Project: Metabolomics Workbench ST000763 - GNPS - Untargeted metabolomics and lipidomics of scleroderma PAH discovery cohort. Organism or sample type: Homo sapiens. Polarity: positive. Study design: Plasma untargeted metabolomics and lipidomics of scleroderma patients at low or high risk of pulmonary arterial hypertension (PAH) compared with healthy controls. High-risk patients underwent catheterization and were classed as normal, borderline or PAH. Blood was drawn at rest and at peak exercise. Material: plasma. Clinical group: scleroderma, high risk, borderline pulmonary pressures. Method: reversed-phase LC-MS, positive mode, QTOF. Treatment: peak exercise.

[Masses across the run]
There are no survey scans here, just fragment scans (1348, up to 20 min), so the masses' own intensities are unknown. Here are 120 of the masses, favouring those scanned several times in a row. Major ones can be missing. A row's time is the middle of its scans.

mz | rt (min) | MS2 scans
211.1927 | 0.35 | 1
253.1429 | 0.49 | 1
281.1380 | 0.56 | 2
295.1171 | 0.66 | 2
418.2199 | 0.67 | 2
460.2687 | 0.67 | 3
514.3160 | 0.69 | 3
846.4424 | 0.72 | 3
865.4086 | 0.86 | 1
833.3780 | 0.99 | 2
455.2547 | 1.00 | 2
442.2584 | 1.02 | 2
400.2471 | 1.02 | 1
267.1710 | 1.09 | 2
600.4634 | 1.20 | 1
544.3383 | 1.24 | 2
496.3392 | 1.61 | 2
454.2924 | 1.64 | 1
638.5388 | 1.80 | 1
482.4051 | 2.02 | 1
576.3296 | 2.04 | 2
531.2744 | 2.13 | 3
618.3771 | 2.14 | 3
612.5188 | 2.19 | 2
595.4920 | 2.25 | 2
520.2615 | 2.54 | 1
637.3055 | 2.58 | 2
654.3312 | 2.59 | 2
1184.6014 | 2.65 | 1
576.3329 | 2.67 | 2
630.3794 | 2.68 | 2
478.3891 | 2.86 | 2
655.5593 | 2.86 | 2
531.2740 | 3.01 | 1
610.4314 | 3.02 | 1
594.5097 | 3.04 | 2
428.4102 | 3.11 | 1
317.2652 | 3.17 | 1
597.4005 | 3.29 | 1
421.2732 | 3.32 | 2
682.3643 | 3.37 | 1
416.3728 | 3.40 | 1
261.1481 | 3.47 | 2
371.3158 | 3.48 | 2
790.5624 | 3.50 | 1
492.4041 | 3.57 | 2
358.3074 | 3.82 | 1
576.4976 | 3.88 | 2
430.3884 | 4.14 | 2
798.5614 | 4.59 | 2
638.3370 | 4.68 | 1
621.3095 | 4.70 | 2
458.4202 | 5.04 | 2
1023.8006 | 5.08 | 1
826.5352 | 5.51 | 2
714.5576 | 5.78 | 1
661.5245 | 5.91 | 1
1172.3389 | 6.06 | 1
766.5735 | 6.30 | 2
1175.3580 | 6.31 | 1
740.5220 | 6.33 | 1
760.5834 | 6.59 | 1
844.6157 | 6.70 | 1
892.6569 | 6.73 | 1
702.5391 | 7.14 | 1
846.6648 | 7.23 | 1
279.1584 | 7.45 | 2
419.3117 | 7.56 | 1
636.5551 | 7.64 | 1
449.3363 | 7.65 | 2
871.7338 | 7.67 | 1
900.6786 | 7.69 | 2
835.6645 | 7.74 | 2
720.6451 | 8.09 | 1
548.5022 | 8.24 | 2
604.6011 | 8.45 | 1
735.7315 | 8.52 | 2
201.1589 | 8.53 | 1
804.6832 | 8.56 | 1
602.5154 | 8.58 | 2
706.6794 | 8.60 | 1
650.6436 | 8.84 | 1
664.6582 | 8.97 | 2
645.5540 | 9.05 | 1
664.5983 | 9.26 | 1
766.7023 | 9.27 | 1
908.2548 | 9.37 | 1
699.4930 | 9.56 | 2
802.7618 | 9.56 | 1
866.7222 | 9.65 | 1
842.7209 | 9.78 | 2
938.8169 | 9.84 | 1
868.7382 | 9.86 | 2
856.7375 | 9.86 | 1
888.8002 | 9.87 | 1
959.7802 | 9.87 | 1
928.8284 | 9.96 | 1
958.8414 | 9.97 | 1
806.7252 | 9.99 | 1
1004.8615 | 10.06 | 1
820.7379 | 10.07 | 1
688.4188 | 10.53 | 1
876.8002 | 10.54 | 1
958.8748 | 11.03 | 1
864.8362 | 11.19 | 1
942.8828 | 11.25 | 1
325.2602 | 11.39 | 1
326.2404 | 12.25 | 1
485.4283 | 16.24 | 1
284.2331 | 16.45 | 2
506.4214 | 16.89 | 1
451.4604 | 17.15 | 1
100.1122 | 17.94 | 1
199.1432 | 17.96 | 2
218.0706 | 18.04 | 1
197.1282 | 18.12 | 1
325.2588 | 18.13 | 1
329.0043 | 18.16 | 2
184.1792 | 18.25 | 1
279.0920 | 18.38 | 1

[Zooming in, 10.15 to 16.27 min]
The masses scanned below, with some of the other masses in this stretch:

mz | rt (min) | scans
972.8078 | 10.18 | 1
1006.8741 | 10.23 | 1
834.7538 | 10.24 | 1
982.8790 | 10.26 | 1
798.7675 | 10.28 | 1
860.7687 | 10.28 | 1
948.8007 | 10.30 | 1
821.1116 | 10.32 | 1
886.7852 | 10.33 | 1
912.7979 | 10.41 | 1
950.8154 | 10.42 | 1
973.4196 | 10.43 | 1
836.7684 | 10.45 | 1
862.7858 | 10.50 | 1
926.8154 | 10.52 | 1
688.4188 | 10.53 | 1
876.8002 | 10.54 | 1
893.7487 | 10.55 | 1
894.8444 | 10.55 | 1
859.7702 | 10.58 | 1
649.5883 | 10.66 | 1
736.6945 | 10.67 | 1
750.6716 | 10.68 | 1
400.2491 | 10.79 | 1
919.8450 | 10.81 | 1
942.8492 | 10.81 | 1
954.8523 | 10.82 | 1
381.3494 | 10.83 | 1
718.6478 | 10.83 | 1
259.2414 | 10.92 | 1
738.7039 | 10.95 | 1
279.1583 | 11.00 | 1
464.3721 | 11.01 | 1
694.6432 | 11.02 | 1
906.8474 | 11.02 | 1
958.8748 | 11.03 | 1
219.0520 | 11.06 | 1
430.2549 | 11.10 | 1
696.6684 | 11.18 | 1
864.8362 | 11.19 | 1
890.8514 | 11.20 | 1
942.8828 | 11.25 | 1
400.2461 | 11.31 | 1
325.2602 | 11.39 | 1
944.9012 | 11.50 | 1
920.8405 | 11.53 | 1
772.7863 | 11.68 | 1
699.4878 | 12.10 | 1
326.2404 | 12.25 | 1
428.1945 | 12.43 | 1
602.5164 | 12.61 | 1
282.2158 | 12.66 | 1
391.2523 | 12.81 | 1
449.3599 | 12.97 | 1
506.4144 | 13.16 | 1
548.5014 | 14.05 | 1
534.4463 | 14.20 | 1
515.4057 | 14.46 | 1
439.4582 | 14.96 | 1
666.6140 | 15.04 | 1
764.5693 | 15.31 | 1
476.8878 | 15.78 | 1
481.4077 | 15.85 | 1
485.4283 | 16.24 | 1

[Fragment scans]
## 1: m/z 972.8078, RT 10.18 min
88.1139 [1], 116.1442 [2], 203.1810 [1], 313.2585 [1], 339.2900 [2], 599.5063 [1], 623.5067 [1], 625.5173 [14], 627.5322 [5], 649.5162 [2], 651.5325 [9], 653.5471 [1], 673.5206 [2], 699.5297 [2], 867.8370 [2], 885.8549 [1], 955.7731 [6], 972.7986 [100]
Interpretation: Tentative composition C63H106NO6+.

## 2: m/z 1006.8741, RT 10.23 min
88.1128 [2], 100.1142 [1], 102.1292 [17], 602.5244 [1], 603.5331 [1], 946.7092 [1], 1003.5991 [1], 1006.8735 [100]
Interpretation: Tentative composition C65H116NO6+. A better scan would help confirm this.

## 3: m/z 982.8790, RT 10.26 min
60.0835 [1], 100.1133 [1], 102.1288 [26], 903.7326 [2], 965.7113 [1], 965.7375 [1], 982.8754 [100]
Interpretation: Tentative composition C63H116NO6+. A better scan would help confirm this.

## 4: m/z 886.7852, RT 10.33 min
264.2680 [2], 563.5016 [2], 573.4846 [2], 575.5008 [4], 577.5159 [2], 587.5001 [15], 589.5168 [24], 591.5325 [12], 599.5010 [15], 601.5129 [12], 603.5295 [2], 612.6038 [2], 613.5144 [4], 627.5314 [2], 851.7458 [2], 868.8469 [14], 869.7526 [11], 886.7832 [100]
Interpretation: The ion is C56H104NO6+. Estimated probability 1.00. Class: Glycerolipids.

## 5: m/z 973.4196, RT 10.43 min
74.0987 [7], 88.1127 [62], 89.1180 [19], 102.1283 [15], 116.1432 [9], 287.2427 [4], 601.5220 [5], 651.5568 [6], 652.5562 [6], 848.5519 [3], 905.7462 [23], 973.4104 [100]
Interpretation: Low-mass fragments fit 116.1432 C7H18N+, 102.1283 C6H16N+, 88.1127 C5H14N+.

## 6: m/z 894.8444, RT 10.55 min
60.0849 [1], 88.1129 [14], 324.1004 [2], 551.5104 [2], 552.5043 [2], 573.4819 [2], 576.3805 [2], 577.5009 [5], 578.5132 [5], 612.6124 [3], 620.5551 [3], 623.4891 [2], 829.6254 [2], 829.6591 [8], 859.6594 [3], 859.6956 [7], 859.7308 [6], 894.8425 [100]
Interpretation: Tentative composition C56H112NO6+.

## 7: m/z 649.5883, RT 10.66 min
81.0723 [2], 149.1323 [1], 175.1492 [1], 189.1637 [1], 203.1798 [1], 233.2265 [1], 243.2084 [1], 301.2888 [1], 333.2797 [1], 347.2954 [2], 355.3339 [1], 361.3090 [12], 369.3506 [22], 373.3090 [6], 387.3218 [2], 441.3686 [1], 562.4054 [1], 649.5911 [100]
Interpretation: A weak lead: CE 18:2, C45H76O2, [M+H]+. Estimated probability 0.57.

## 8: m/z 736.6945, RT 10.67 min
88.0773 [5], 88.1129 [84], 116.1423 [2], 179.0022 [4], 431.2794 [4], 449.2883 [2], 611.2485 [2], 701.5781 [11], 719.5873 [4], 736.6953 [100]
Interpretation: Tentative composition C50H90NO2+. Estimated probability 0.87. Class: Steroids and steroid derivatives. A better scan would help confirm this.

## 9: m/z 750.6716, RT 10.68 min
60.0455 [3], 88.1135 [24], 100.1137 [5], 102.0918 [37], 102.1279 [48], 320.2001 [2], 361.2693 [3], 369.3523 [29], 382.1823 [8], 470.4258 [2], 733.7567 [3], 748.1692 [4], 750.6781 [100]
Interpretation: Low-mass fragments fit 102.1279 C6H16N+, 102.0918 C5H12NO+. Candidate ion formulas, none certain: C43H93NO6P+ 0.49; C50H88NO3+ 0.15.

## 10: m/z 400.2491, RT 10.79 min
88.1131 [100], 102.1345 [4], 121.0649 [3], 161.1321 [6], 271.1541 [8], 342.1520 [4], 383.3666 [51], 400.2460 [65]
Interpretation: Low-mass fragments fit 161.1321 C12H17+, 88.1131 C5H14N+.

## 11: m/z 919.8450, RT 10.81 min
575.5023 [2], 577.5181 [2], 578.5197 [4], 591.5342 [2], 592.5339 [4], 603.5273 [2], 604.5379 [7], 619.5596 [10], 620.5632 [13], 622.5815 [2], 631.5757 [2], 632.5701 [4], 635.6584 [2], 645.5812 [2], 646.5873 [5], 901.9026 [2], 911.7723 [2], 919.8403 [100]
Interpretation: The ion is C58H112NO6+. Estimated probability 0.93. Class: Glycerolipids. What was isolated is the M+1 isotope of that ion.

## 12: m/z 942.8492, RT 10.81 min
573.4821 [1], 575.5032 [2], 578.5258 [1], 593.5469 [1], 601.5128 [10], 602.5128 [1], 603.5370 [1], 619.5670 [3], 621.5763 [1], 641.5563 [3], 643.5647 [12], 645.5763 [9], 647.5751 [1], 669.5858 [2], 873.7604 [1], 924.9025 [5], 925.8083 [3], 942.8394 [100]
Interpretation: Precursor ion composition C60H112NO6+; no structure assigned.

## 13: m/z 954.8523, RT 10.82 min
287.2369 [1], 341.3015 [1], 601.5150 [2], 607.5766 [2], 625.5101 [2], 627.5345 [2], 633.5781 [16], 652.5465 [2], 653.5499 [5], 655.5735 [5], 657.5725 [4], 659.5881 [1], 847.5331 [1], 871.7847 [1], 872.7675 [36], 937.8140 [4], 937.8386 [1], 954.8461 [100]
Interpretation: The ion is C61H112NO6+. Estimated probability 0.99. Class: Glycerolipids.

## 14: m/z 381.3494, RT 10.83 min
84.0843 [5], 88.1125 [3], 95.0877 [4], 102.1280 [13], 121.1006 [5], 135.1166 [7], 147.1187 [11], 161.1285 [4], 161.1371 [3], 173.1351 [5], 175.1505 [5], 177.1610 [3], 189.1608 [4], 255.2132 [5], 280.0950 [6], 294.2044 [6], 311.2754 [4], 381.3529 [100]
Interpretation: Low-mass fragments fit 135.1166 C10H15+, 121.1006 C9H13+, 102.1280 C6H16N+, 88.1125 C5H14N+.

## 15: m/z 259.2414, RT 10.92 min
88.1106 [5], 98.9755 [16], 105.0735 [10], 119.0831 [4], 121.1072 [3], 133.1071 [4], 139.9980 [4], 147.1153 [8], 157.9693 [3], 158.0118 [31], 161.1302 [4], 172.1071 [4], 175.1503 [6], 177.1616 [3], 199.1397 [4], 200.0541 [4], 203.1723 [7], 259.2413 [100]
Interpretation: Not annotated.

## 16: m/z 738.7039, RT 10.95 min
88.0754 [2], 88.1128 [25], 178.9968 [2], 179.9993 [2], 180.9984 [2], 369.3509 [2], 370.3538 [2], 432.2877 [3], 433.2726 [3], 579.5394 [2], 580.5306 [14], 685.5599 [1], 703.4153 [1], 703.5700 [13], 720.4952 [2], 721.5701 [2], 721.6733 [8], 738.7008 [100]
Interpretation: Low-mass fragments fit 88.1128 C5H14N+, 88.0754 C4H10NO+.

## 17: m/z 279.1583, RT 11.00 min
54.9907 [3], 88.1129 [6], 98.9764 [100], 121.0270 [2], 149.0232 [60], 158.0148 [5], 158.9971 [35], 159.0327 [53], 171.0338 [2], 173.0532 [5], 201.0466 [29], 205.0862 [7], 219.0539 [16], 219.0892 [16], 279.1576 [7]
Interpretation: Likely calcium adduct ion: CaC10H27N2O4+. Estimated probability 0.73.

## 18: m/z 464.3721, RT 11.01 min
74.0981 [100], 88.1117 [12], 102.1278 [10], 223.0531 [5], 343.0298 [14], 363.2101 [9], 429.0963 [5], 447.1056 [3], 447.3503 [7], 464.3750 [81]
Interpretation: Tentative composition C28H50NO4+. A better scan would help confirm this.

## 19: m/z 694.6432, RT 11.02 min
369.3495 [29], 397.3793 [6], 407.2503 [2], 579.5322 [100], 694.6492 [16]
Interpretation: Tentative composition C47H82NO2+. What was isolated is the M+2 isotope of that ion.

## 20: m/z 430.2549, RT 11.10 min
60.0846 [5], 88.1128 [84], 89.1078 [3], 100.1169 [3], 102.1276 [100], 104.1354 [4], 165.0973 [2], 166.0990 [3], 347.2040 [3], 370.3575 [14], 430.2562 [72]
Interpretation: Low-mass fragments fit 102.1276 C6H16N+, 88.1128 C5H14N+.

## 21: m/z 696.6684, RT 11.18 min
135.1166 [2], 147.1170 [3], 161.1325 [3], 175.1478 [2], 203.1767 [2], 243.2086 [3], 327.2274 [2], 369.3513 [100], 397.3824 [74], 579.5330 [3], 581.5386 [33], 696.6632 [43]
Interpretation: [M+NH4]+ of C47H82O2: SE 29:1/18:1, CCCCCCCCC=CCCCCCCCC(=O)OC1CCC2(C)C(=CCC3C2CCC2(C)C(C(C)CCC(CC)C(C)C)CCC32)C1, or an isomer much like it. Estimated probability 0.97. Class: Steroids and steroid derivatives.
Candidates for C47H82O2 [M+NH4]+, with the chance of each: SE 29:1/18:1, CCCCCCCCC=CCCCCCCCC(=O)OC1CCC2(C)C(=CCC3C2CCC2(C)C(C(C)CCC(CC)C(C)C)CCC32)C1, p=0.29; other, p=0.71

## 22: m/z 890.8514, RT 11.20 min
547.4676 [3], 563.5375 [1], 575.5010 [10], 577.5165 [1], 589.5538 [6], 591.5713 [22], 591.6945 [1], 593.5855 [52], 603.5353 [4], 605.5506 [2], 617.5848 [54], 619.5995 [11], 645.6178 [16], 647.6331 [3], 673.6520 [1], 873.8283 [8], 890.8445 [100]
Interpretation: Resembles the [M+NH4]+ spectrum of TG 58:2 (m/z 960.8954); the precursor differs by -C4H6O. That gives C57H108O5 ([M+NH4]+). The link is tentative.

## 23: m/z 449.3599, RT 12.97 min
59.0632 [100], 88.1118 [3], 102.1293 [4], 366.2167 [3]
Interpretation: Tentative composition C26H50NaO4+. Another ion of the same compound would help confirm this.

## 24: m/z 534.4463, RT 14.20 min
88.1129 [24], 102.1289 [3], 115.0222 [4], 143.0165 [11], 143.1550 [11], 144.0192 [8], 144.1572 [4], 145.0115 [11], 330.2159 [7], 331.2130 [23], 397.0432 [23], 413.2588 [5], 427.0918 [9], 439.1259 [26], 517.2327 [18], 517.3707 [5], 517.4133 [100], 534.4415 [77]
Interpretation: Low-mass fragments fit 143.1550 C8H19N2+, 88.1129 C5H14N+.

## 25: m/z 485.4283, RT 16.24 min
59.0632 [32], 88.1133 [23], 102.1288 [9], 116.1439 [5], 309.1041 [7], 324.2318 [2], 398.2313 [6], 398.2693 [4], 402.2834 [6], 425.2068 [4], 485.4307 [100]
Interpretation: Low-mass fragments fit 116.1439 C7H18N+, 102.1288 C6H16N+.

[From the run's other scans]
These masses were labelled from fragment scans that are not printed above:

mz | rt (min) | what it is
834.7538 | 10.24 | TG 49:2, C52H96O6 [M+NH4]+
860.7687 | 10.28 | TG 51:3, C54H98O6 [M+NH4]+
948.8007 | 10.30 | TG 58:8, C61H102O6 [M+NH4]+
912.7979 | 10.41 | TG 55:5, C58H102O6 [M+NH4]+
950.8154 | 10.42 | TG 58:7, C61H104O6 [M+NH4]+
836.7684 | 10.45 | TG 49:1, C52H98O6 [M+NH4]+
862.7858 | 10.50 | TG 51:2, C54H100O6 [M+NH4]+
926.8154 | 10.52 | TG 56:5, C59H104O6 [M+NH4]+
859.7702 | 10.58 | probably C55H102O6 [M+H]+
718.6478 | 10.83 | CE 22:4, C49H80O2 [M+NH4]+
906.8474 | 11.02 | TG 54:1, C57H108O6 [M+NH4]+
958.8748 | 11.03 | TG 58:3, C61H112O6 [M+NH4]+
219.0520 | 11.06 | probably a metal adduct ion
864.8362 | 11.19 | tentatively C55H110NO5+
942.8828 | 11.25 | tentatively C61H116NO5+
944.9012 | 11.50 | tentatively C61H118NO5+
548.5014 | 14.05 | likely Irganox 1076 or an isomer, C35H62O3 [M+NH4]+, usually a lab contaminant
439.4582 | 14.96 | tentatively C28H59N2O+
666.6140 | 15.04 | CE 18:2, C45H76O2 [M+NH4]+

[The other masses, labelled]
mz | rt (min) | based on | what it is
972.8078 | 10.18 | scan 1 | tentatively C63H106NO6+
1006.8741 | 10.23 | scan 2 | tentatively C65H116NO6+
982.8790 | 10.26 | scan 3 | tentatively C63H116NO6+
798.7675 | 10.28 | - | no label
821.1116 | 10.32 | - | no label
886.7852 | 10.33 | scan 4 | C56H104NO6+
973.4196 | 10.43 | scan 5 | no label
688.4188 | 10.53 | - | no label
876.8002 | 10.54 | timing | probably [M+NH4]+ of the molecule that gives 859.7702 (C55H102O6)
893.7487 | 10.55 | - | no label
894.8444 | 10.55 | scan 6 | tentatively C56H112NO6+
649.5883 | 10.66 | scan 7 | tentatively CE 18:2, C45H76O2 [M+H]+
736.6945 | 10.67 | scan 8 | tentatively C50H90NO2+
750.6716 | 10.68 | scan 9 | no label
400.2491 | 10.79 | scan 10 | no label
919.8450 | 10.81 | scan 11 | perhaps an isotope peak of C58H112NO6+
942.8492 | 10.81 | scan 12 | C60H112NO6+
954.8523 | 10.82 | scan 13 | C61H112NO6+
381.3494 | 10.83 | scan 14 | no label
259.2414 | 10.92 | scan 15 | no label
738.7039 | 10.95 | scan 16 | no label
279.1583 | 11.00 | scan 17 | probably a calcium adduct ion
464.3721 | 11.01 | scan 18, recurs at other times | tentatively C28H50NO4+ (perhaps background, or a peak's tail)
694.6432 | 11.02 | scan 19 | perhaps an isotope peak of C47H82NO2+
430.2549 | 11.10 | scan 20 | no label
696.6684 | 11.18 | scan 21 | SE 29:1/18:1 or an isomer, C47H82O2 [M+NH4]+
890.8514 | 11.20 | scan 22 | probably C57H108O5 [M+NH4]+
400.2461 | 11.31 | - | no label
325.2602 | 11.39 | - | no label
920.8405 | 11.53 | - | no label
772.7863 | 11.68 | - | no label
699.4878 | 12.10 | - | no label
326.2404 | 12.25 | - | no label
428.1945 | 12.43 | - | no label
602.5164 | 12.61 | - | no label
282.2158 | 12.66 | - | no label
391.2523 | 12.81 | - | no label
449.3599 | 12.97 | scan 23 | tentatively C26H50NaO4+
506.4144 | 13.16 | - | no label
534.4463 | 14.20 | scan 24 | no label
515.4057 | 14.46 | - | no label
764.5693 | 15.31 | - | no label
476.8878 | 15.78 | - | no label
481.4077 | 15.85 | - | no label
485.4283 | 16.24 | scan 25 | no label

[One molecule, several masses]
- At 10.58 min, 2 masses probably come from one molecule, C55H102O6: 859.7702 [M+H]+ and 876.8002 [M+NH4]+.